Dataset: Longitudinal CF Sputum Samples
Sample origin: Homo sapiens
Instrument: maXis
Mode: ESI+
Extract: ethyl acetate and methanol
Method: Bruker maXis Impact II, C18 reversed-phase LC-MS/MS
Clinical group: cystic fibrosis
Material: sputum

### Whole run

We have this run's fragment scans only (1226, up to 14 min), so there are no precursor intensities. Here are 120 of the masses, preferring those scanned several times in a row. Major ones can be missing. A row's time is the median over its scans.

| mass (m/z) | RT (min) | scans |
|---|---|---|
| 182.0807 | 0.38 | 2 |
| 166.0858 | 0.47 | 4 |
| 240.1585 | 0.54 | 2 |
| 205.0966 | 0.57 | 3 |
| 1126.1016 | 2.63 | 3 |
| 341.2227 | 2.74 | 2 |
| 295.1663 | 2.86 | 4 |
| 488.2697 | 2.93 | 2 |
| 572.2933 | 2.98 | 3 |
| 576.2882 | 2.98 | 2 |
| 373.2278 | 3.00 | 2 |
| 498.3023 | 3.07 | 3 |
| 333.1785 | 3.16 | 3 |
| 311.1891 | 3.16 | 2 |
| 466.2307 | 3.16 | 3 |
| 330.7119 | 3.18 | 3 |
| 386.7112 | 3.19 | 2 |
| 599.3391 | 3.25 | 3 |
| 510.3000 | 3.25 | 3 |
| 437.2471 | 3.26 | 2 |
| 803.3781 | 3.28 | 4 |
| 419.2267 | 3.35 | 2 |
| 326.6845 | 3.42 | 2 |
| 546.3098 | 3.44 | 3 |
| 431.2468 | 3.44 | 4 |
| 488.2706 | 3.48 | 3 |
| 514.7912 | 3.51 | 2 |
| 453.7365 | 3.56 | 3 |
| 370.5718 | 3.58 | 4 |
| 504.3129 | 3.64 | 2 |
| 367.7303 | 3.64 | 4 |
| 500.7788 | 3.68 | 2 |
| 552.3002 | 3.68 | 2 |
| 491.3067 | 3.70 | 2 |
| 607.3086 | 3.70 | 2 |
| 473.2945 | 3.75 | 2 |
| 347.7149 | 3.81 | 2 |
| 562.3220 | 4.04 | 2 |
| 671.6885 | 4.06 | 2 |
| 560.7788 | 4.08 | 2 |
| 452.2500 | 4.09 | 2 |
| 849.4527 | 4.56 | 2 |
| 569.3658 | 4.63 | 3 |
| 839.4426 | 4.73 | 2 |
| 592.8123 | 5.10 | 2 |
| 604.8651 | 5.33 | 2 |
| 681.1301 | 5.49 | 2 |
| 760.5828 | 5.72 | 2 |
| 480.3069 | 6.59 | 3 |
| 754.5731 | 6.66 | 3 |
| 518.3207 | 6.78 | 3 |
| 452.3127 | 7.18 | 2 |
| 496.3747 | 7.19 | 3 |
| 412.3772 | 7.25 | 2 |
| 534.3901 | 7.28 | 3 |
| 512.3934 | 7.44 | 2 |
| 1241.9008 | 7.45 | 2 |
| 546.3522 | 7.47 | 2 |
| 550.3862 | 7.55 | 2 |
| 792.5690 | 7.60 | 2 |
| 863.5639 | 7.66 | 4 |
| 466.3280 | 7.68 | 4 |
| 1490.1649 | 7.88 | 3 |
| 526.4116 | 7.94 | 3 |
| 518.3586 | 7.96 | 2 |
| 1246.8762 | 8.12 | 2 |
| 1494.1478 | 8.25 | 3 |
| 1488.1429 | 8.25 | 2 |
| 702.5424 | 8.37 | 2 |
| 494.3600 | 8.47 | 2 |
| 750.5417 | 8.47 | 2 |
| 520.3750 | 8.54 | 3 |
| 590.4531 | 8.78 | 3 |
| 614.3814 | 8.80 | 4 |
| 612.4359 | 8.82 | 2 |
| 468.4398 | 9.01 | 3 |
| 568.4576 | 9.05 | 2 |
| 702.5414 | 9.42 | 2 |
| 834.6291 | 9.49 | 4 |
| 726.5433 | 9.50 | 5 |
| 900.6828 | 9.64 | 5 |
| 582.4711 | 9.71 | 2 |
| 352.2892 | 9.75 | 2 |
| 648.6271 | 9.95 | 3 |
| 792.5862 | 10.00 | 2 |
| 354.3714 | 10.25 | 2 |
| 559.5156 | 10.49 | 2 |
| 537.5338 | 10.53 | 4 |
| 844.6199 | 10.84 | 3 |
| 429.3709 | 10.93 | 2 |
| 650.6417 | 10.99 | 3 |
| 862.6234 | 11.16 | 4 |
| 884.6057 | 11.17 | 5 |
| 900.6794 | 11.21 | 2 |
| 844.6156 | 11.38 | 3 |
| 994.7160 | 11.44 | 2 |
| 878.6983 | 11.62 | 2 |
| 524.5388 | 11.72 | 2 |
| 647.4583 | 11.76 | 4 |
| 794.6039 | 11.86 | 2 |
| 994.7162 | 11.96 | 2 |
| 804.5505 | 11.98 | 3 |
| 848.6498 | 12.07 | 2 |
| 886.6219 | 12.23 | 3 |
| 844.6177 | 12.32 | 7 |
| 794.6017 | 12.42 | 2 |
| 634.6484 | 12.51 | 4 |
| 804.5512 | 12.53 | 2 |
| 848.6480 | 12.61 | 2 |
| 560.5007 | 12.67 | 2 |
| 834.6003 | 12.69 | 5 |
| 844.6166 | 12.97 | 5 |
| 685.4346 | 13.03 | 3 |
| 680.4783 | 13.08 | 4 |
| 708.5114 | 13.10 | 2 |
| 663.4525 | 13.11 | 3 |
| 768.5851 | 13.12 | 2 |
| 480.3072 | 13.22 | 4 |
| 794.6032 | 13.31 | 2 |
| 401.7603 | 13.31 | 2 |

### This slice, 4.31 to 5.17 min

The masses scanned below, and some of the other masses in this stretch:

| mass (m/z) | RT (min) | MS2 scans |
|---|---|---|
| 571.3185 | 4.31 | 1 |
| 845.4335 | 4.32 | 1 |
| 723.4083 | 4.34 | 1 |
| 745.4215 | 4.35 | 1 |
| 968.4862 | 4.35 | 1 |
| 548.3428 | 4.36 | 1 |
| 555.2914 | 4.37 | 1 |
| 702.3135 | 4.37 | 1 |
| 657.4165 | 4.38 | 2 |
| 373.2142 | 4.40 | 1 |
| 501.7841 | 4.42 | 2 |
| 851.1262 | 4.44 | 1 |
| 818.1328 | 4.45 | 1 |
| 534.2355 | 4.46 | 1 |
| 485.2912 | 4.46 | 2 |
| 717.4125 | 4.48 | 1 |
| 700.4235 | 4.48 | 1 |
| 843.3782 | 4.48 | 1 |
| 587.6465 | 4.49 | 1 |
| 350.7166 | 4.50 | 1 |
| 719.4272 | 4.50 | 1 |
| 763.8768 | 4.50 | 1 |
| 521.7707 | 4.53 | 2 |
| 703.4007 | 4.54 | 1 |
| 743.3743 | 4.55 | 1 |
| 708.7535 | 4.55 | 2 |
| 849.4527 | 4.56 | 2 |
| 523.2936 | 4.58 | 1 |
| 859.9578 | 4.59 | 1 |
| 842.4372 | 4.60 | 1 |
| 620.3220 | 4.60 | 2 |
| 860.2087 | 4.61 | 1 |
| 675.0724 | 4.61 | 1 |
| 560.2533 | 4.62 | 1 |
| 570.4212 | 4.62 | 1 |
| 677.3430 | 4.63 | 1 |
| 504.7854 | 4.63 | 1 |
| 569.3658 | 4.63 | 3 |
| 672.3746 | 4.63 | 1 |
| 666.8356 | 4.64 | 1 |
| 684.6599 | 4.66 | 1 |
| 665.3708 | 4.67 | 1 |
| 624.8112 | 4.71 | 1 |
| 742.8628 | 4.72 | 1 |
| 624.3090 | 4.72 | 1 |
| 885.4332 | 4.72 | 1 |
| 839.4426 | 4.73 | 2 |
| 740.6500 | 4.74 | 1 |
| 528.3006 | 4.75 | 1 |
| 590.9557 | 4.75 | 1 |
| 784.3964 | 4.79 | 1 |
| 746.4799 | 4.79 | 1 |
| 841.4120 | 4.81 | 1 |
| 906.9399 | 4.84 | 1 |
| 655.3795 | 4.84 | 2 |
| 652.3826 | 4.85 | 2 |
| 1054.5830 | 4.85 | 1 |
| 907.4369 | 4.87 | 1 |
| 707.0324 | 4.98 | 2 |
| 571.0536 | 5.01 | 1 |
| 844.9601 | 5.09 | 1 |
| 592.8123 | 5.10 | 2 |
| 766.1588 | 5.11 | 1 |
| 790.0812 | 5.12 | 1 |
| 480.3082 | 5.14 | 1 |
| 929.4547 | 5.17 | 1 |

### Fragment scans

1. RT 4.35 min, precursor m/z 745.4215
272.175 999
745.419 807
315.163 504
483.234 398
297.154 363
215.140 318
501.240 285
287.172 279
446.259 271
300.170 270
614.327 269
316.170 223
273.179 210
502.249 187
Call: Ion C36H57N8O9+, likely [M+H]+ of C36H56N8O9; structure open. Class: Polypeptides.
Fragment ions:
- 745.419 C36H57N8O9+ precursor
- 614.327 C30H44N7O7+
- 502.249 C21H36N5O9+
- 501.240 C19H33N8O8+
- 446.259 C19H36N5O7+
- 315.163 C12H27O9+
- 300.170 C17H22N3O2+
- 272.175 C16H22N3O+

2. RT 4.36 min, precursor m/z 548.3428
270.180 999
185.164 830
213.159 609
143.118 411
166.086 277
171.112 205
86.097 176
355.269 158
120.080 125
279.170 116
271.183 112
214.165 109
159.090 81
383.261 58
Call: Ion C28H46N5O6+, likely [M+H]+ of C28H45N5O6; structure open. Class: Polypeptides.
Fragment ions:
- 355.269 C18H35N4O3+
- 279.170 C15H23N2O3+
- 270.180 C13H24N3O3+
- 213.159 C11H21N2O2+
- 185.164 C10H21N2O+
- 171.112 C8H15N2O2+
- 166.086 C9H12NO2+
- 143.118 C7H15N2O+
- 120.080 C8H10N+
- 86.097 C5H12N+

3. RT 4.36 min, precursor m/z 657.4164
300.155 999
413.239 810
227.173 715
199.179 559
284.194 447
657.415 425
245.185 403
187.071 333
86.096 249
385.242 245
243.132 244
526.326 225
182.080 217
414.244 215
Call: Ion C31H57N6O9+, likely [M+H]+ of C31H56N6O9; structure open.
Fragment ions:
- 657.415 C31H57N6O9+ precursor
- 526.326 C30H44N3O5+
- 413.239 C19H33N4O6+
- 300.155 C13H22N3O5+
- 284.194 C12H24N6O2+•
- 245.185 C12H25N2O3+
- 243.132 C9H17N5O3+•
- 182.080 C9H12NO3+
- 86.096 C5H12N+

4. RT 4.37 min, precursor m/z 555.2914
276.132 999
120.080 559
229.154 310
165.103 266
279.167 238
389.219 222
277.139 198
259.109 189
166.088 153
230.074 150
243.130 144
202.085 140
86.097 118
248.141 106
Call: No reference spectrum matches. Formula: undetermined. Fragments with one fitting formula: 120.080 C8H10N+, 86.097 C5H12N+. Commonly read as 120.080 (phenylalanine immonium), though other structures fit.

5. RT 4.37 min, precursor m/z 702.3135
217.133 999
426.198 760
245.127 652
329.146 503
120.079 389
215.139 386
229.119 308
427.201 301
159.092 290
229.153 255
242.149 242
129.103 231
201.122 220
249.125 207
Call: Best formula C35H40FN9O6 as [M+H]+; not identified further.
Fragment ions:
- 245.127 C14H17N2O2+
- 217.133 C13H17N2O+
- 215.139 C10H19N2O3+
- 201.122 C9H17N2O3+
- 129.103 C6H13N2O+

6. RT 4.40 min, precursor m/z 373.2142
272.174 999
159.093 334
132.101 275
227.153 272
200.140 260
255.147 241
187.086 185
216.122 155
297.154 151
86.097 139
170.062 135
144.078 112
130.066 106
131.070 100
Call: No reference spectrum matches. Formula: undetermined. Fragments with one fitting formula: 131.070 C6H11O3+.

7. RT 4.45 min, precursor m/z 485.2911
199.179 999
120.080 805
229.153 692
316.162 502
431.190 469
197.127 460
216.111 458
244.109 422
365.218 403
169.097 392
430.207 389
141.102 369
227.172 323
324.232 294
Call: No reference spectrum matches. Formula: undetermined. Fragments with one fitting formula: 141.102 C7H13N2O+, 120.080 C8H10N+. Commonly read as 120.080 (phenylalanine immonium), though other structures fit.

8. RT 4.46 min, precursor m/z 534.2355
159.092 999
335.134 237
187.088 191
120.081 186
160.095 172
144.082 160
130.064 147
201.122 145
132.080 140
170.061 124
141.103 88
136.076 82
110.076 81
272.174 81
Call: Ion C28H32N5O6+, likely [M+H]+ of C28H31N5O6; structure open. A better scan would help confirm this.
Chance of each structure for C28H31N5O6 [M+H]+:
- 12% CC(NC(=O)C1CCC(=O)N1)C(=O)NC(Cc1c[nH]c2ccccc12)C(=O)NC(Cc1ccccc1)C(=O)O (in silico)
- 88% other
Fragment ions:
- 335.134 C15H19N4O5+
- 272.174 C16H22N3O+
- 201.122 C9H17N2O3+
- 159.092 C10H11N2+
- 136.076 C8H10NO+
- 132.080 C9H10N+
- 130.064 C9H8N+
- 120.081 C8H10N+

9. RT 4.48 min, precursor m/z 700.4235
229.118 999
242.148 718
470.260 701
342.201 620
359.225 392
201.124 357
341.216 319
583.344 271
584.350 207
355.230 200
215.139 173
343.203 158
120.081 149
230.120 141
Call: The ion is C32H58N7O10+. Class: Carboxylic acids and derivatives.
Fragment ions:
- 470.260 C21H36N5O7+
- 359.225 C11H31N6O7+
- 355.230 C16H35O8+
- 342.201 C16H28N3O5+
- 341.216 C15H33O8+
- 242.148 C11H20N3O3+
- 229.118 C10H17N2O4+
- 215.139 C10H19N2O3+
- 120.081 C8H10N+

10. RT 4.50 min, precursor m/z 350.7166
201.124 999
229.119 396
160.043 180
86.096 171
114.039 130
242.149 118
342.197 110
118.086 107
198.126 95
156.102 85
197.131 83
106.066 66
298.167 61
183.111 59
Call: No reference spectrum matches. Formula: undetermined. Fragments with one fitting formula: 118.086 C5H12NO2+, 86.096 C5H12N+. Commonly read as 86.096 (leucine or isoleucine immonium), though other structures fit.

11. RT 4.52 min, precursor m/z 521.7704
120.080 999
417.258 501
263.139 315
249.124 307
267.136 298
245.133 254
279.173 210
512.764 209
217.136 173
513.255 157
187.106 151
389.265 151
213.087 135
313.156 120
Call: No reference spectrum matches. Formula: undetermined. Fragments with one fitting formula: 120.080 C8H10N+. Commonly read as 120.080 (phenylalanine immonium), though other structures fit.

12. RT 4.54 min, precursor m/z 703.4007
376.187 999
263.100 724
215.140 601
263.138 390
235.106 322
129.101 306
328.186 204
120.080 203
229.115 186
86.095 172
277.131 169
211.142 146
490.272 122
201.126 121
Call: Ion C35H55N6O9+, likely [M+H]+ of C35H54N6O9; structure open. A better scan would help confirm this.
Fragment ions:
- 328.186 C15H26N3O5+
- 263.138 C14H19N2O3+
- 263.100 C11H13N5O3+•
- 215.140 C13H17N3+•
- 211.142 C9H17N5O+•
- 201.126 C12H15N3+•
- 129.101 C6H13N2O+
- 120.080 C8H10N+
- 86.095 C5H12N+

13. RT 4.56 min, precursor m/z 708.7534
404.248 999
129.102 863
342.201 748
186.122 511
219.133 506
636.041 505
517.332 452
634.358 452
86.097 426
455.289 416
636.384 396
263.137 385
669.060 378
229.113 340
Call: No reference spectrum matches. Formula: undetermined. Fragments with one fitting formula: 129.102 C6H13N2O+.

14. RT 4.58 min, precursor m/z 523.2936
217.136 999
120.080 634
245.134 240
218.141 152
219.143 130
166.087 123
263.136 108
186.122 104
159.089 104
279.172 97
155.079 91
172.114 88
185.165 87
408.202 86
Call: Ion C26H43N4O5S+, likely [M+H]+ of C26H42N4O5S; structure open.
Fragment ions:
- 245.134 C16H21S+
- 217.136 C10H21N2OS+
- 186.122 C8H16N3O2+
- 185.165 C10H21N2O+
- 120.080 C8H10N+

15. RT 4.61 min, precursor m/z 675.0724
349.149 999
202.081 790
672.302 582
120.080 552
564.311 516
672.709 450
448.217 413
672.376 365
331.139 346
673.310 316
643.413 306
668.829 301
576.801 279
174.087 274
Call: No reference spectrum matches. Formula: undetermined. Fragments with one fitting formula: 120.080 C8H10N+. Commonly read as 120.080 (phenylalanine immonium), though other structures fit.

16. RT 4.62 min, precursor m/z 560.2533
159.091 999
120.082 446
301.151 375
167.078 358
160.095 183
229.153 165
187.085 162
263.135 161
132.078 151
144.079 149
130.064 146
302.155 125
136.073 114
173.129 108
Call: Ion C27H38N5O6S+, likely [M+H]+ of C27H37N5O6S; structure open. A better scan would help confirm this.
Fragment ions:
- 263.135 C9H19N4O5+
- 229.153 C11H21N2O3+
- 187.085 C9H9N5+•
- 173.129 C8H17N2O2+
- 159.091 C10H11N2+
- 144.079 C10H10N+
- 130.064 C9H8N+

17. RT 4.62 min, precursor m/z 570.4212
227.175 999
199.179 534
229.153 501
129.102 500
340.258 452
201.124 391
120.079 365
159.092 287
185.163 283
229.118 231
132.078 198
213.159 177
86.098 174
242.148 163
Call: Ion formula probably C29H56N5O6+. A better scan would help confirm this.
Chance of each structure for C29H55N5O6 [M+H]+:
- 9% CC(C)CC(N)C(=O)NC(C(=O)NC(CC(C)C)C(=O)NC(CC(C)C)C(=O)NC(CC(C)C)C(=O)O)C(C)C
- 5% CCC(C)C(N)C(=O)NC(C(=O)NC(C(=O)NC(C(=O)NC(C(=O)O)C(C)C)C(C)CC)C(C)CC)C(C)CC
- 4% CCC(C)C(N)C(=O)NC(C(=O)NC(C(=O)NC(C(=O)NC(C(=O)O)C(C)CC)C(C)CC)C(C)CC)C(C)C
- 3% CCC(C)C(NC(=O)C(N)CC(C)C)C(=O)NC(C(=O)NC(C(=O)NC(C(=O)O)C(C)C)C(C)CC)C(C)CC (in silico)
- 79% other
Fragment ions:
- 340.258 C18H34N3O3+
- 229.153 C11H21N2O3+
- 229.118 C10H17N2O4+
- 227.175 C12H23N2O2+
- 213.159 C11H21N2O2+
- 201.124 C9H17N2O3+
- 199.179 C11H23N2O+
- 159.092 C10H11N2+
- 129.102 C6H13N2O+

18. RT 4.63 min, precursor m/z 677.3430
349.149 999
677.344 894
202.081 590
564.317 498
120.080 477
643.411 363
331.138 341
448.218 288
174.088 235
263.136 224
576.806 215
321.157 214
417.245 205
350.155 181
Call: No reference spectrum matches. Formula: undetermined. Fragments with one fitting formula: 120.080 C8H10N+. Commonly read as 120.080 (phenylalanine immonium), though other structures fit.

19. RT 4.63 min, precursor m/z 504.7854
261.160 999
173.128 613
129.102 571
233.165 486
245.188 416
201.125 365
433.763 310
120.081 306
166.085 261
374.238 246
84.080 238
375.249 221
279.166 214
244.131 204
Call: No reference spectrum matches. Formula: undetermined. Fragments with one fitting formula: 129.102 C6H13N2O+, 84.080 C5H10N+. Commonly read as 84.080 (lysine or pipecolate immonium), though other structures fit.

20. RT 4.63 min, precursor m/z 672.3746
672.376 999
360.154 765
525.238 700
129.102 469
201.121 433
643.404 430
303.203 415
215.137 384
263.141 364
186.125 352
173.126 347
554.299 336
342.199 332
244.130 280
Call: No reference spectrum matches. Formula: undetermined. Fragments with one fitting formula: 129.102 C6H13N2O+.

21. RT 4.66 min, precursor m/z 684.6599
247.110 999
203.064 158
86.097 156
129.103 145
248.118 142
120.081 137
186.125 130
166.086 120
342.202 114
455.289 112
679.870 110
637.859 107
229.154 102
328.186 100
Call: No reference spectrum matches. Formula: undetermined. Fragments with one fitting formula: 166.086 C9H12NO2+, 120.081 C8H10N+, 86.097 C5H12N+. Commonly read as 86.097 (leucine or isoleucine immonium), though other structures fit.

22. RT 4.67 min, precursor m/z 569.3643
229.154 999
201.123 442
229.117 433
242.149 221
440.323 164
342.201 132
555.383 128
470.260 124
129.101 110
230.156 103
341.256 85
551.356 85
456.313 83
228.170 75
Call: Ion formula probably C27H49N6O7+. A better scan would help confirm this.
Fragment ions:
- 470.260 C21H36N5O7+
- 342.201 C16H28N3O5+
- 242.149 C11H20N3O3+
- 229.154 C11H21N2O3+
- 229.117 C10H17N2O4+
- 228.170 C11H22N3O2+
- 201.123 C9H17N2O3+
- 129.101 C6H13N2O+

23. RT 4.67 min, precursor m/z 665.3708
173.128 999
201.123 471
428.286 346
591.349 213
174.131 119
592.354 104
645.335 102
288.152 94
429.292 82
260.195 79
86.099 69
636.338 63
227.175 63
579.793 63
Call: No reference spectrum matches. Formula: undetermined. Fragments with one fitting formula: 173.128 C8H17N2O2+.

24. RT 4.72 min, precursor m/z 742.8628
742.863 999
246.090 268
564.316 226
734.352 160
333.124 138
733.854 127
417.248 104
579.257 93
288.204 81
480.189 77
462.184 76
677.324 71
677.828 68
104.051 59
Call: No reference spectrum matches. Formula: undetermined.

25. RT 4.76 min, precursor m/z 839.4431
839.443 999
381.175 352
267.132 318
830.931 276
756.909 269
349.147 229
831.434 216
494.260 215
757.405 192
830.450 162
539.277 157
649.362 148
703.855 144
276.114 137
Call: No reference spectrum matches. Formula: undetermined.

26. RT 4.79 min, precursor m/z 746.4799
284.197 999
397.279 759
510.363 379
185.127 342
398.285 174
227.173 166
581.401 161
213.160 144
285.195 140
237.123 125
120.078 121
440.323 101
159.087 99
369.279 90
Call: Ion C38H64N7O8+, likely [M+H]+ of C38H63N7O8; structure open. Class: Polypeptides.
Fragment ions:
- 510.363 C26H48N5O5+
- 369.279 C25H37O2+
- 285.195 C18H25N2O+
- 237.123 C12H17N2O3+
- 185.127 C9H17N2O2+
- 159.087 C5H11N4O2+

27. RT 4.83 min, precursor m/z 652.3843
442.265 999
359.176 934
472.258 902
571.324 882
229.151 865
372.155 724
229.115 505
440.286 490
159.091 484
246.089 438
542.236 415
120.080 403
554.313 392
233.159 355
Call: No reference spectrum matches. Formula: undetermined. Fragments with one fitting formula: 159.091 C10H11N2+, 120.080 C8H10N+. Commonly read as 159.091 (tryptophan immonium), 120.080 (phenylalanine immonium), though other structures fit.

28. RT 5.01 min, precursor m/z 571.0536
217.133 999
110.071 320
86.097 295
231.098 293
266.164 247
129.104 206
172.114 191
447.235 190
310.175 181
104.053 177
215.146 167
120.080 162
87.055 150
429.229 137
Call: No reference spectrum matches. Formula: undetermined. Fragments with one fitting formula: 120.080 C8H10N+, 110.071 C5H8N3+, 87.055 C3H7N2O+, 86.097 C5H12N+. Commonly read as 120.080 (phenylalanine immonium), 110.071 (histidine immonium), though other structures fit.

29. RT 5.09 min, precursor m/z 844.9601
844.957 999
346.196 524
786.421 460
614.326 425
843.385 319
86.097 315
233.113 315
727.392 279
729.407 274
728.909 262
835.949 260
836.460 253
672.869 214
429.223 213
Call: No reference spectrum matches. Formula: undetermined. Fragments with one fitting formula: 86.097 C5H12N+. Commonly read as 86.097 (leucine or isoleucine immonium), though other structures fit.

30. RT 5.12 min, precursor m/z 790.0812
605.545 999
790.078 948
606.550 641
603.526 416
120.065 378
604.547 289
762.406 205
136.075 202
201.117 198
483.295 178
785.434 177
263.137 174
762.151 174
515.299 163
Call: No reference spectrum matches. Formula: undetermined. Fragments with one fitting formula: 136.075 C8H10NO+, 120.065 C4H10NO3+. Commonly read as 136.075 (tyrosine immonium), though other structures fit.

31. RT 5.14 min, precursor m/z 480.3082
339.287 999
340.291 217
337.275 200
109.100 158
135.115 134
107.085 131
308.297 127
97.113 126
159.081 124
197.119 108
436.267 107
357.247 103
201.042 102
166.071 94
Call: Lipid: LPE 18:1 (C23H46NO7P, [M+H]+).
Fragment ions:
- 339.287 C21H39O3+
- 197.119 C14H15N+•
- 159.081 C11H11O+
- 135.115 C10H15+
- 109.100 C8H13+
- 107.085 C8H11+

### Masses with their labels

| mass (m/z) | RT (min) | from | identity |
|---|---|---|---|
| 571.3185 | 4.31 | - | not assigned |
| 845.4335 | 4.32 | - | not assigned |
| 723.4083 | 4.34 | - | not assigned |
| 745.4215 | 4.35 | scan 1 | probably C36H56N8O9 [M+H]+ |
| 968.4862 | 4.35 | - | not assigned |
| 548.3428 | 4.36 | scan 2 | probably C28H45N5O6 [M+H]+ |
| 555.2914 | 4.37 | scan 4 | not assigned |
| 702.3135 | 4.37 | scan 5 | probably C35H40FN9O6 [M+H]+ |
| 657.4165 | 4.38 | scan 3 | probably C31H56N6O9 [M+H]+ |
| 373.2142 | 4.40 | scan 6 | not assigned |
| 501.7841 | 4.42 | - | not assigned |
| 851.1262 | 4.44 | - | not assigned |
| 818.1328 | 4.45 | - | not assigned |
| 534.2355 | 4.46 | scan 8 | probably C28H31N5O6 [M+H]+ |
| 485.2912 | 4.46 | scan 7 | not assigned |
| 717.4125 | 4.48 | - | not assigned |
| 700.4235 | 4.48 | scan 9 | C32H58N7O10+ |
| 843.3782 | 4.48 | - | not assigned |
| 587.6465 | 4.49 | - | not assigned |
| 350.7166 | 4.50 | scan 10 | not assigned |
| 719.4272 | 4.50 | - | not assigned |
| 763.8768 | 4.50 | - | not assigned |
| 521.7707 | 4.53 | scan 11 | not assigned |
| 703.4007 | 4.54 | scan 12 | probably C35H54N6O9 [M+H]+ |
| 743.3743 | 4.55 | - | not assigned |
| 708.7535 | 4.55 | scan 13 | not assigned |
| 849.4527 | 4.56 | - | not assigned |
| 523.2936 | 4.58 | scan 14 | probably C26H42N4O5S [M+H]+ |
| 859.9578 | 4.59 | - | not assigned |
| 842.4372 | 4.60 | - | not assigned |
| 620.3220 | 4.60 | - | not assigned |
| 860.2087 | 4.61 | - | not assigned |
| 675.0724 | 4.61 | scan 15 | not assigned |
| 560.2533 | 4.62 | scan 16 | probably C27H37N5O6S [M+H]+ |
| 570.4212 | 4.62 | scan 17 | tentatively C29H56N5O6+ |
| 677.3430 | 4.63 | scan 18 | not assigned |
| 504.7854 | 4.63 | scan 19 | not assigned |
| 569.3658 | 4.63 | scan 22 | tentatively C27H49N6O7+ |
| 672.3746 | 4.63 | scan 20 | not assigned |
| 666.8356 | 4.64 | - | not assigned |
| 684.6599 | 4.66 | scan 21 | not assigned |
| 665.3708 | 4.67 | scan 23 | not assigned |
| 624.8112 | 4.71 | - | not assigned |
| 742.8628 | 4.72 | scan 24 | not assigned |
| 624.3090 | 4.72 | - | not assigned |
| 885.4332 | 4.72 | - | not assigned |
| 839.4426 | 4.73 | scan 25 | not assigned |
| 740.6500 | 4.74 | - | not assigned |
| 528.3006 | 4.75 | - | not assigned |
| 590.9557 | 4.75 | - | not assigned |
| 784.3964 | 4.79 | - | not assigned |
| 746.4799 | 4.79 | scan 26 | probably C38H63N7O8 [M+H]+ |
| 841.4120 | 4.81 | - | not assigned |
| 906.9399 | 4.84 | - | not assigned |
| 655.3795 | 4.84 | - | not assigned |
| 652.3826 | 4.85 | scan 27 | not assigned |
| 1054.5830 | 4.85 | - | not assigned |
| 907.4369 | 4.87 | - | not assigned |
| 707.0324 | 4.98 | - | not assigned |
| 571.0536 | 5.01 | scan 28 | not assigned |
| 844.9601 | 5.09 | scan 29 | not assigned |
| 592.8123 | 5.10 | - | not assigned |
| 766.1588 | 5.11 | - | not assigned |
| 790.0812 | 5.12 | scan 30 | not assigned |
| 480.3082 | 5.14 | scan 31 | LPE 18:1, C23H46NO7P [M+H]+ |
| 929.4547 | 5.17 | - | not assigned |